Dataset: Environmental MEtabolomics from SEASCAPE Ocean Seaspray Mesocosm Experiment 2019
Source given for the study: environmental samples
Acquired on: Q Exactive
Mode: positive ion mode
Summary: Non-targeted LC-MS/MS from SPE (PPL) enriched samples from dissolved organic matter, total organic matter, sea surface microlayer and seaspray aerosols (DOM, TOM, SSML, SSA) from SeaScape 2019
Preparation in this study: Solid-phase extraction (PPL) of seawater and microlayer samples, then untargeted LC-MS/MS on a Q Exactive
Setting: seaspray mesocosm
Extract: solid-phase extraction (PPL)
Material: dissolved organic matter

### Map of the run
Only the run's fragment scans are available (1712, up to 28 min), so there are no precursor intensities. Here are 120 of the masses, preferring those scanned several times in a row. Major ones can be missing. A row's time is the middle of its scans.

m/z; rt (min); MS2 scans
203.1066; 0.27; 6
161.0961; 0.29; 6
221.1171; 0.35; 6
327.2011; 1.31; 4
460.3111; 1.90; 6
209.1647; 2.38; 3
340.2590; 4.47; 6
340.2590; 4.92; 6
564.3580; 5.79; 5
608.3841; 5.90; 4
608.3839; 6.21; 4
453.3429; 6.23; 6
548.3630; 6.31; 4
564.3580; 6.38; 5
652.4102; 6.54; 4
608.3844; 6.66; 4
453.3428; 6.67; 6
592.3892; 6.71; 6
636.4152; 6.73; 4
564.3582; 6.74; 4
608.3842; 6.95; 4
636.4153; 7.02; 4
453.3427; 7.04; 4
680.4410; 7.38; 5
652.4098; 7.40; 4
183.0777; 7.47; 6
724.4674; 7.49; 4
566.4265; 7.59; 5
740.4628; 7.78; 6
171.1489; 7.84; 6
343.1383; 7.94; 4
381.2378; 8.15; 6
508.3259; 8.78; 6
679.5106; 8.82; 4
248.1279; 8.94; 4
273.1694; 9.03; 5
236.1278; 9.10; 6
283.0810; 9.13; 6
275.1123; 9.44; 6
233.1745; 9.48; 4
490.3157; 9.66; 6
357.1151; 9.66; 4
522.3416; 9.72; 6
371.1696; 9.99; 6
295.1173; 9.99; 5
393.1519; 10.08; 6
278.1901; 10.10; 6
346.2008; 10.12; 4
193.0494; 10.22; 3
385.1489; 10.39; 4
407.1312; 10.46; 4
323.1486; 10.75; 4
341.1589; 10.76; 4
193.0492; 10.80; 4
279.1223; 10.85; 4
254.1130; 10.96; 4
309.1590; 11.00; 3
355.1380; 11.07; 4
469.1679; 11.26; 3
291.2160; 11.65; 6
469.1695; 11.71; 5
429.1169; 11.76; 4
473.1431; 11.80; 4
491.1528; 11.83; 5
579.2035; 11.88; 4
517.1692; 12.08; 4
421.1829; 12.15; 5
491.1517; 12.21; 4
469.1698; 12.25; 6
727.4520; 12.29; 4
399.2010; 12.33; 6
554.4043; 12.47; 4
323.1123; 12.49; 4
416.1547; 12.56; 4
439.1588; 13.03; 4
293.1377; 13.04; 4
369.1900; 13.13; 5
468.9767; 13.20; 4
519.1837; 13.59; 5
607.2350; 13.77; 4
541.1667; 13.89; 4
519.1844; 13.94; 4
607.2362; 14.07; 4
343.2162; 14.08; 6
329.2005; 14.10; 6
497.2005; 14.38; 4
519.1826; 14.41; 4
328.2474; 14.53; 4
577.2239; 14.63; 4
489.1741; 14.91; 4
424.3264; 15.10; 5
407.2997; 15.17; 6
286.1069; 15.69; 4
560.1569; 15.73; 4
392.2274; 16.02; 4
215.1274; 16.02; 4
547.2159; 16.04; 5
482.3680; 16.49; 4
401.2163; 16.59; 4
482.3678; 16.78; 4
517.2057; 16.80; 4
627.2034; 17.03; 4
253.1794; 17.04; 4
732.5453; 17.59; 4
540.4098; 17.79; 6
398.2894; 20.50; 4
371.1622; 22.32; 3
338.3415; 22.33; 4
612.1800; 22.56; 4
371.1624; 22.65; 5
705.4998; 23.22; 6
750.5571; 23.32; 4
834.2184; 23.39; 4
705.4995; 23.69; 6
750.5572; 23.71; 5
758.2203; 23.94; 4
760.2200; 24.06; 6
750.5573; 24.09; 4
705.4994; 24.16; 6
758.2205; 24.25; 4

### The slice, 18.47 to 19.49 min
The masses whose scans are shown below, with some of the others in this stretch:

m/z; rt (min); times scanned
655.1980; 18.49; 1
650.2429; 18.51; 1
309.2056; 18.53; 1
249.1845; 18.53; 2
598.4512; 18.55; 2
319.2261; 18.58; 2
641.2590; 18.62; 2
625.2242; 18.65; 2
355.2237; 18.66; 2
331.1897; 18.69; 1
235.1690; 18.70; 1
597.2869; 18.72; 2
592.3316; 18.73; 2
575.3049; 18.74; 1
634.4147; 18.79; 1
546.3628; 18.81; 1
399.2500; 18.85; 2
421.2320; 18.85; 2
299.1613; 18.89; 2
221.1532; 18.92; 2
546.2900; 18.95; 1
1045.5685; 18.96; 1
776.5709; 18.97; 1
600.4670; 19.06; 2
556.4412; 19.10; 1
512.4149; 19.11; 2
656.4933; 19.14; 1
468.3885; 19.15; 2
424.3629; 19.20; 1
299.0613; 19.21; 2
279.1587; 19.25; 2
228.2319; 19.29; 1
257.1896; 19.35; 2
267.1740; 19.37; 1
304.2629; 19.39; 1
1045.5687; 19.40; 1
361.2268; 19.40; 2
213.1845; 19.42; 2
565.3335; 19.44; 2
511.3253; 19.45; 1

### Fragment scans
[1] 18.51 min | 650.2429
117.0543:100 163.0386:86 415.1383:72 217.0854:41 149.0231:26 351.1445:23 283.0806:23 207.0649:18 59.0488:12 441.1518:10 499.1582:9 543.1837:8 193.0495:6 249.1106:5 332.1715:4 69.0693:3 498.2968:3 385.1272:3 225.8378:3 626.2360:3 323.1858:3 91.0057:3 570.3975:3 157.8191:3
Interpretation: C31H40NO14+; most likely C31H36O14 as [M+NH4]+. No structure assigned.
Peak formulas, by exact mass: 543.1837 = C28H31O11+ | 499.1582 = C26H27O10+ | 415.1383 = C22H23O8+ | 283.0806 = C13H15O7+ | 249.1106 = C14H17O4+ | 217.0854 = C13H13O3+ | 207.0649 = C11H11O4+ | 193.0495 = C10H9O4+ | 163.0386 = C9H7O3+ | 149.0231 = C8H5O3+ | 117.0543 = C5H9O3+ | 59.0488 = C3H7O+

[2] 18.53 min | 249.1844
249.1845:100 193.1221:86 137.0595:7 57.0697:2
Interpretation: The ion is C16H25O2+.
Peak formulas, by exact mass: 249.1845 = C16H25O2+ precursor | 193.1221 = C12H17O2+ loss of C4H8 | 137.0595 = C8H9O2+

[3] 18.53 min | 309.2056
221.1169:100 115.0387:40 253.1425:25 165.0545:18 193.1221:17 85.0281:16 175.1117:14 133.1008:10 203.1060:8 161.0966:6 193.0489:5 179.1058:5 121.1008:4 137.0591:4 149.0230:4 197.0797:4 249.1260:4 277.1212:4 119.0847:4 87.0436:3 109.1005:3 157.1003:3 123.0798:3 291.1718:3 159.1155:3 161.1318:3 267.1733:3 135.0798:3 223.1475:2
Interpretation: C18H29O4+; most likely C18H28O4 as [M+H]+. No structure assigned.
Peak formulas, by exact mass: 253.1425 = C14H21O4+ loss of C4H8 | 221.1169 = C13H17O3+ loss of C5H12O | 193.1221 = C12H17O2+ | 179.1058 = C11H15O2+ | 175.1117 = C12H15O+ | 165.0545 = C9H9O3+ | 161.0966 = C11H13O+ | 149.0230 = C8H5O3+ | 137.0591 = C8H9O2+ | 133.1008 = C10H13+ | 121.1008 = C9H13+ | 115.0387 = C5H7O3+ | 85.0281 = C4H5O2+

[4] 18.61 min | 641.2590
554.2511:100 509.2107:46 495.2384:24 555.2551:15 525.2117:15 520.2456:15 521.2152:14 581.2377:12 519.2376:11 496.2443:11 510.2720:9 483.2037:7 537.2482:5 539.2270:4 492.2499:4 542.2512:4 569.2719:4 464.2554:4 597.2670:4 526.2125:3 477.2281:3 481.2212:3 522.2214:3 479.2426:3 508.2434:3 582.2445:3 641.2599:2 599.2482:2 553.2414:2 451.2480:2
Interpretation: C35H37N4O8+; most likely C35H36N4O8 as [M+H]+. No structure assigned. This scan alone may not settle the call.
Peak formulas, by exact mass: 641.2599 = C35H37N4O8+ precursor | 581.2377 = C33H33N4O6+ loss of C2H4O2 | 539.2270 = C31H31N4O5+ | 525.2117 = C30H29N4O5+ | 521.2152 = C30H33O8+ | 495.2384 = C30H31N4O3+

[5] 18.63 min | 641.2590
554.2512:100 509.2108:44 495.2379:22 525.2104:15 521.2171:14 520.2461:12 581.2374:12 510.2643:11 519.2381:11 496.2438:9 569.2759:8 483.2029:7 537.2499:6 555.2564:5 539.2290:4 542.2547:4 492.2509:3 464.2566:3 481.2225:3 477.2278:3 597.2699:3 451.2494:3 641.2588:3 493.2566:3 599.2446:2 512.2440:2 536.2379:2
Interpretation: C35H37N4O8+; most likely C35H36N4O8 as [M+H]+. No structure assigned. This scan alone may not settle the call.
Peak formulas, by exact mass: 641.2588 = C35H37N4O8+ precursor | 581.2374 = C33H33N4O6+ loss of C2H4O2 | 569.2759 = C33H37N4O5+ loss of C2O3 | 525.2104 = C27H31N3O8+• | 520.2461 = C34H34NO4+ | 519.2381 = C32H31N4O3+

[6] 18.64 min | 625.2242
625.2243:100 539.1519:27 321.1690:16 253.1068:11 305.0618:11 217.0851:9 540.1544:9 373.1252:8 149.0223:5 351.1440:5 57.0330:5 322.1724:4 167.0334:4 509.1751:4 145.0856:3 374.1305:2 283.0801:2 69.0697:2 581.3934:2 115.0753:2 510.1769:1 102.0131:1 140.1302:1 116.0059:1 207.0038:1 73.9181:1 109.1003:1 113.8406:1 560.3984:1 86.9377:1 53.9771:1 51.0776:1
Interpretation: Ion formula probably C31H38NaO12+.
Peak formulas, by exact mass: 625.2243 = C31H38NaO12+ precursor | 373.1252 = C18H22NaO7+ | 351.1440 = C18H23O7+ | 321.1690 = C18H25O5+ | 305.0618 = C13H14NaO7+ | 283.0801 = C13H15O7+ | 253.1068 = C13H17O5+ | 217.0851 = C13H13O3+ | 167.0334 = C8H7O4+ | 149.0223 = C8H5O3+ | 145.0856 = C7H13O3+ | 115.0753 = C6H11O2+ | 109.1003 = C8H13+ | 69.0697 = C5H9+ | 57.0330 = C3H5O+

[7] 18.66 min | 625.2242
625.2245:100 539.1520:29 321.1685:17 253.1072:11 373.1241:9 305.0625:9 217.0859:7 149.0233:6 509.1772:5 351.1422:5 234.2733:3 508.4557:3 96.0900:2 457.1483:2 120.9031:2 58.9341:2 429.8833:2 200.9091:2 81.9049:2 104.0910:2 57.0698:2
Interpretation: Ion formula probably C31H38NaO12+.
Peak formulas, by exact mass: 625.2245 = C31H38NaO12+ precursor | 509.1772 = C26H30NaO9+ | 457.1483 = C24H25O9+ | 373.1241 = C18H22NaO7+ | 351.1422 = C18H23O7+ | 321.1685 = C18H25O5+ | 305.0625 = C13H14NaO7+ | 253.1072 = C13H17O5+ | 217.0859 = C13H13O3+ | 149.0233 = C8H5O3+ | 57.0698 = C4H9+

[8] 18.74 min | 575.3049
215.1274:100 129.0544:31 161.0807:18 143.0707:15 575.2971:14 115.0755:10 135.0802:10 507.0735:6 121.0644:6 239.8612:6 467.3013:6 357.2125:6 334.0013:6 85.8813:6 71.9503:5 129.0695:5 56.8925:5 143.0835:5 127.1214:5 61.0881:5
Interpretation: Ion formula probably C28H47O12+.
Ranked candidates for C28H46O12 [M+H]+: 14% CC(CCC(=O)OCC1CCCC(OC(C(=O)O)C(C)C)O1)C(=O)OCC1CCCC(OC(C(=O)O)C(C)C)O1 | 86% something else
Peak formulas, by exact mass: 215.1274 = C11H19O4+ | 161.0807 = C7H13O4+ | 143.0707 = C7H11O3+ | 135.0802 = C9H11O+ | 129.0695 = C10H9+ | 129.0544 = C6H9O3+ | 121.0644 = C8H9O+ | 115.0755 = C6H11O2+

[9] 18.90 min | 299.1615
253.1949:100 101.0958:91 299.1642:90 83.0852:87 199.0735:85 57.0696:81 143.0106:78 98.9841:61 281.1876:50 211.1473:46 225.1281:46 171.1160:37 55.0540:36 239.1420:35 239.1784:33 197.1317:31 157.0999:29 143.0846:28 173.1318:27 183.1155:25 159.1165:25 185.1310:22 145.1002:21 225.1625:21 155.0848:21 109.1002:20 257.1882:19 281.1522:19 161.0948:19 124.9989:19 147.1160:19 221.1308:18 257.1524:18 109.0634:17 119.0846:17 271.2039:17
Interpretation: Ion formula probably C12H28O6P+. This scan alone may not settle the call.

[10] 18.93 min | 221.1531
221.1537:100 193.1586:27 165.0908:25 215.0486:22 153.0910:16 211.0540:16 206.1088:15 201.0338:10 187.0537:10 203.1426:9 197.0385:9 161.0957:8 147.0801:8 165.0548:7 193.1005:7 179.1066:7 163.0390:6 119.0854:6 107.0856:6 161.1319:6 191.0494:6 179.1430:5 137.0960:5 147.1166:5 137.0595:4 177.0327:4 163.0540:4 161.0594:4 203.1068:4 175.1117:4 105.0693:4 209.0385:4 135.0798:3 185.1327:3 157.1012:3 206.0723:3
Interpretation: C14H21O2+; most likely C14H20O2 as [M+H]+. No structure assigned.
Peak formulas, by exact mass: 221.1537 = C14H21O2+ precursor | 203.1426 = C14H19O+ loss of H2O | 193.1586 = C13H21O+ loss of CO | 185.1327 = C14H17+ loss of 2 H2O | 179.1430 = C12H19O+ loss of C2H2O | 179.1066 = C11H15O2+ loss of C3H6 | 175.1117 = C12H15O+ loss of C2H6O | 165.0908 = C10H13O2+ loss of C4H8 | 161.1319 = C12H17+ loss of C2H4O2 | 161.0957 = C11H13O+ loss of C3H8O | 157.1012 = C12H13+ | 153.0910 = C9H13O2+ loss of C5H8 | 147.1166 = C11H15+ loss of C3H6O2 | 147.0801 = C10H11O+ loss of C4H10O | 137.0960 = C9H13O+ loss of C5H8O | 137.0595 = C8H9O2+ loss of C6H12 | 135.0798 = C9H11O+ loss of C5H10O | 119.0854 = C9H11+ | 107.0856 = C8H11+ | 105.0693 = C8H9+

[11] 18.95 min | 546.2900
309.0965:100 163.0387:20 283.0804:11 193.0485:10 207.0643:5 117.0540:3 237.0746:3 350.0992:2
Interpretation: Ion formula probably C26H44NO11+. Some main peaks are unassigned, so the spectrum may be mixed.

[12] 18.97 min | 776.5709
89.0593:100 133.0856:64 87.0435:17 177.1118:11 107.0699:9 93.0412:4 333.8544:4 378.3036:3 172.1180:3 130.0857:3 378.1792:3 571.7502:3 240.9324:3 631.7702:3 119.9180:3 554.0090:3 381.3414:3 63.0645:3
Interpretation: Ion formula probably C38H82NO14+. Likely class: Organooxygen compounds.
Ranked candidates for C38H78O14 [M+NH4]+: 42% CCCCCCCCCCCCOCCOCCOCCOCCOCCOCCOCCOCCOCCOCCOCCOCCOCCO | 58% something else
Peak formulas, by exact mass: 177.1118 = C8H17O4+ | 133.0856 = C6H13O3+ | 107.0699 = C4H11O3+ | 89.0593 = C4H9O2+ | 87.0435 = C4H7O2+

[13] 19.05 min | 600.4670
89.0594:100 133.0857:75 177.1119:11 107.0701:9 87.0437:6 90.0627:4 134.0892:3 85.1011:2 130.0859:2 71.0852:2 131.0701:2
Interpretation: [M+NH4]+ of C30H62O10; probably Polidocanol, CCCCCCCCCCCCOCCOCCOCCOCCOCCOCCOCCOCCOCCO or a near isomer. Likely class: Organooxygen compounds.
Peak formulas, by exact mass: 177.1119 = C8H17O4+ | 133.0857 = C6H13O3+ | 107.0701 = C4H11O3+ | 89.0594 = C4H9O2+ | 87.0437 = C4H7O2+

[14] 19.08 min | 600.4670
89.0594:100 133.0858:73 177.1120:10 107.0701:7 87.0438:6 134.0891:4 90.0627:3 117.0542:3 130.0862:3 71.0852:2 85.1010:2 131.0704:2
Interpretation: [M+NH4]+ of C30H62O10; probably Polidocanol, CCCCCCCCCCCCOCCOCCOCCOCCOCCOCCOCCOCCOCCO or a near isomer. Likely class: Organooxygen compounds.
Peak formulas, by exact mass: 177.1120 = C8H17O4+ | 133.0858 = C6H13O3+ | 107.0701 = C4H11O3+ | 89.0594 = C4H9O2+ | 87.0438 = C4H7O2+

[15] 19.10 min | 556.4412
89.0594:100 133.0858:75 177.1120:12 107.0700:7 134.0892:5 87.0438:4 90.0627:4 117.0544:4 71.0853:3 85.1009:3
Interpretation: [M+NH4]+ of C28H58O9; probably Octaethylene glycol monododecyl ether, CCCCCCCCCCCCOCCOCCOCCOCCOCCOCCOCCOCCO or a near isomer. Likely class: Organooxygen compounds.
Peak formulas, by exact mass: 177.1120 = C8H17O4+ | 133.0858 = C6H13O3+ | 107.0700 = C4H11O3+ | 89.0594 = C4H9O2+ | 87.0438 = C4H7O2+

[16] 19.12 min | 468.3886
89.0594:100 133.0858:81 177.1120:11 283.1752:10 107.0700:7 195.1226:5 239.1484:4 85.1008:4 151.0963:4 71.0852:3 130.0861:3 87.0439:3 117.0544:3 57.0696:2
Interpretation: C24H54NO7+; most likely C24H50O7 as [M+NH4]+. No structure assigned. Likely class: Organooxygen compounds.
Ranked candidates for C24H50O7 [M+NH4]+: 38% Hexaethylene glycol monododecyl ether, CCCCCCCCCCCCOCCOCCOCCOCCOCCOCCO | 5% CCCCCCCCCCC(C)OCCOCCOCCOCCOCCOCCO (in silico) | 57% something else
Peak formulas, by exact mass: 283.1752 = C12H27O7+ | 239.1484 = C10H23O6+ | 195.1226 = C8H19O5+ | 107.0700 = C4H11O3+

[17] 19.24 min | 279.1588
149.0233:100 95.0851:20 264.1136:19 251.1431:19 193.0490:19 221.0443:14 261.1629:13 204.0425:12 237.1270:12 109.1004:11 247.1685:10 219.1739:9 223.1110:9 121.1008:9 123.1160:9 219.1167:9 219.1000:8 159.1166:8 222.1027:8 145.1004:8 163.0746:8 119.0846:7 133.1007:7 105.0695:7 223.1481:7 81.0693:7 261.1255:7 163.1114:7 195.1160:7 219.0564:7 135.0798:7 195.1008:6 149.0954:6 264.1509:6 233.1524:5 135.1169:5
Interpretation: C16H23O4+; most likely C16H22O4 as [M+H]+. No structure assigned. Likely class: Benzene and substituted derivatives.
Ranked candidates for C16H22O4 [M+H]+: 10% Dibutyl phthalate, CCCCOC(=O)c1ccccc1C(=O)OCCCC | 5% Octyl hydrogen phthalate, CCCCCCCCOC(=O)c1ccccc1C(=O)O | 85% something else
Peak formulas, by exact mass: 233.1524 = C15H21O2+ loss of CH2O2 | 195.1160 = C15H15+ | 195.1008 = C11H15O3+ loss of C5H8O | 193.0490 = C10H9O4+ loss of C6H14 | 163.1114 = C11H15O+ | 163.0746 = C10H11O2+ | 159.1166 = C12H15+ | 149.0954 = C10H13O+ | 149.0233 = C8H5O3+ | 145.1004 = C11H13+ | 135.1169 = C10H15+ | 135.0798 = C9H11O+ | 133.1007 = C10H13+ | 123.1160 = C9H15+ | 121.1008 = C9H13+ | 119.0846 = C9H11+ | 109.1004 = C8H13+ | 105.0695 = C8H9+ | 95.0851 = C7H11+ | 81.0693 = C6H9+

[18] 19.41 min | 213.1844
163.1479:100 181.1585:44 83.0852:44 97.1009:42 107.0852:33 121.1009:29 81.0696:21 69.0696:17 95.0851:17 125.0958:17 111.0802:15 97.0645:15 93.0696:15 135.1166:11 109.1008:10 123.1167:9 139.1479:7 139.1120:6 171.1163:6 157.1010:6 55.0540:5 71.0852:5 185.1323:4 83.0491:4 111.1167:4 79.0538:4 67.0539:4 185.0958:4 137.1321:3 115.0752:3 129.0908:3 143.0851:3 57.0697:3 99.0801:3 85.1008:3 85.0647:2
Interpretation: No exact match. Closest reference: 12-Hydroxy lauric acid, O=C(O)CCCCCCCCCCCO ([M+H-H2O]+ 199.1693), shifted by +14.0157 (+CH2). Ion formula C13H25O2+. Probably one more CH2 (methylated form or homolog); the site is not known.
Peak formulas, by exact mass: 181.1585 = C12H21O+ loss of CH4O | 163.1479 = C12H19+ | 139.1479 = C10H19+ loss of C3H6O2 | 139.1120 = C9H15O+ loss of C4H10O | 137.1321 = C10H17+ loss of C3H8O2 | 135.1166 = C10H15+ | 129.0908 = C7H13O2+ loss of C6H12 | 125.0958 = C8H13O+ loss of C5H12O | 123.1167 = C9H15+ loss of C4H10O2 | 115.0752 = C6H11O2+ loss of C7H14 | 111.1167 = C8H15+ | 111.0802 = C7H11O+ | 109.1008 = C8H13+ | 107.0852 = C8H11+ | 99.0801 = C6H11O+ | 97.1009 = C7H13+ | 97.0645 = C6H9O+ | 95.0851 = C7H11+ | 93.0696 = C7H9+ | 85.1008 = C6H13+ | 85.0647 = C5H9O+ | 83.0852 = C6H11+ | 83.0491 = C5H7O+ | 81.0696 = C6H9+ | 79.0538 = C6H7+ | 71.0852 = C5H11+ | 69.0696 = C5H9+ | 67.0539 = C5H7+ | 57.0697 = C4H9+ | 55.0540 = C4H7+

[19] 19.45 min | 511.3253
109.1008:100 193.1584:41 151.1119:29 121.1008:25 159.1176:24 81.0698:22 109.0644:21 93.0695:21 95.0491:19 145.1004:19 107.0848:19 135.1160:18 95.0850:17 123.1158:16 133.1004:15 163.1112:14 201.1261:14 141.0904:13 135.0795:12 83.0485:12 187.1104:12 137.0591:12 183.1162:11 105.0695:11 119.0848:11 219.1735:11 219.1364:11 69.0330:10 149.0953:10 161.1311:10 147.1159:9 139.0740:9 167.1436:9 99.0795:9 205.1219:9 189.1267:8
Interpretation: C28H47O8+; most likely C28H46O8 as [M+H]+. No structure assigned.
Peak formulas, by exact mass: 219.1735 = C15H23O+ | 205.1219 = C13H17O2+ | 201.1261 = C14H17O+ | 193.1584 = C13H21O+ | 189.1267 = C13H17O+ | 187.1104 = C13H15O+ | 183.1162 = C14H15+ | 167.1436 = C11H19O+ | 163.1112 = C11H15O+ | 161.1311 = C12H17+ | 151.1119 = C10H15O+ | 149.0953 = C10H13O+ | 147.1159 = C11H15+ | 145.1004 = C11H13+ | 141.0904 = C8H13O2+ | 137.0591 = C8H9O2+ | 135.1160 = C10H15+ | 135.0795 = C9H11O+ | 133.1004 = C10H13+ | 123.1158 = C9H15+ | 121.1008 = C9H13+ | 119.0848 = C9H11+ | 109.1008 = C8H13+ | 109.0644 = C7H9O+ | 107.0848 = C8H11+ | 105.0695 = C8H9+ | 99.0795 = C6H11O+ | 95.0850 = C7H11+ | 95.0491 = C6H7O+ | 93.0695 = C7H9+ | 83.0485 = C5H7O+ | 81.0698 = C6H9+ | 69.0330 = C4H5O+

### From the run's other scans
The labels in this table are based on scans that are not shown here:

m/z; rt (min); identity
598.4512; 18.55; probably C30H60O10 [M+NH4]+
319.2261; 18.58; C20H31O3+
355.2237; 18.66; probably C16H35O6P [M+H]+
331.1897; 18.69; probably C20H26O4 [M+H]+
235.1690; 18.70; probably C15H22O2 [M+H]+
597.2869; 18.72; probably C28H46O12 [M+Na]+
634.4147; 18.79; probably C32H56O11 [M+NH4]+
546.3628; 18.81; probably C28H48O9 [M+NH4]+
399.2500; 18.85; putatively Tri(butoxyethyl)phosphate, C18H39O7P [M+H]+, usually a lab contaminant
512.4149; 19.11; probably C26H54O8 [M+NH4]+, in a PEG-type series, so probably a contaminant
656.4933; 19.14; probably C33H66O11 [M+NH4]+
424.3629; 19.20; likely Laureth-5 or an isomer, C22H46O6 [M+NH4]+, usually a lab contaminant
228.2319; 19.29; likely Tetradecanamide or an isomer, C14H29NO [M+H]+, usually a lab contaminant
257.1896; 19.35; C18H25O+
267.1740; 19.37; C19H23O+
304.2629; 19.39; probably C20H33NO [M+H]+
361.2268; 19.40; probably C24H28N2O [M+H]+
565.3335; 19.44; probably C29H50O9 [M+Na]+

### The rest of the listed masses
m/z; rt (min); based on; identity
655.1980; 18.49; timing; probably [M+Na]+ of the molecule that gives 650.2429 (C31H36O14)
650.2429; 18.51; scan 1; probably C31H36O14 [M+NH4]+
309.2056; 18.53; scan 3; probably C18H28O4 [M+H]+
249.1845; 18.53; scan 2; C16H25O2+
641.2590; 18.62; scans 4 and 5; probably C35H36N4O8 [M+H]+
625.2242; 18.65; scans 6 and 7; tentatively C31H38NaO12+
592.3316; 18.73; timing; probably [M+NH4]+ of the molecule that gives 597.2869 (C28H46O12)
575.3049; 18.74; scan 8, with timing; probably [M+H]+ of the molecule that gives 597.2869 (C28H46O12)
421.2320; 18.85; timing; probably [M+Na]+ of the molecule that gives 399.2500 (putatively Tri(butoxyethyl)phosphate), usually a lab contaminant
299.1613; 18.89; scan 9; tentatively C12H28O6P+
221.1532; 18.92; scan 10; probably C14H20O2 [M+H]+
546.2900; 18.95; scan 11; tentatively C26H44NO11+ (the spectrum may be mixed)
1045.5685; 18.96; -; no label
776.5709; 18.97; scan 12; tentatively C38H82NO14+
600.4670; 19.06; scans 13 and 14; likely Polidocanol or an isomer, C30H62O10 [M+NH4]+, usually a lab contaminant
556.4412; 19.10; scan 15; likely Octaethylene glycol monododecyl ether or an isomer, C28H58O9 [M+NH4]+, usually a lab contaminant
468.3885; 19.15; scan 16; probably C24H50O7 [M+NH4]+, in a PEG-type series, so probably a contaminant
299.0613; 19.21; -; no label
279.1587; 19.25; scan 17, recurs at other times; probably C16H22O4 [M+H]+ (perhaps background, or a peak's tail)
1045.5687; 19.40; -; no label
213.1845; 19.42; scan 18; C13H25O2+
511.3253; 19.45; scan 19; probably C28H46O8 [M+H]+

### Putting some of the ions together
- At 18.51 min, 2 masses probably come from one molecule, C31H36O14: 650.2429 [M+NH4]+ and 655.1980 [M+Na]+.
- At 18.72 min, 3 masses probably come from one molecule, C28H46O12: 597.2869 [M+Na]+, 575.3049 [M+H]+ and 592.3316 [M+NH4]+.
- At 18.85 min, 2 masses probably come from one molecule, putatively Tri(butoxyethyl)phosphate (C18H39O7P), usually a lab contaminant: 399.2500 [M+H]+ and 421.2320 [M+Na]+.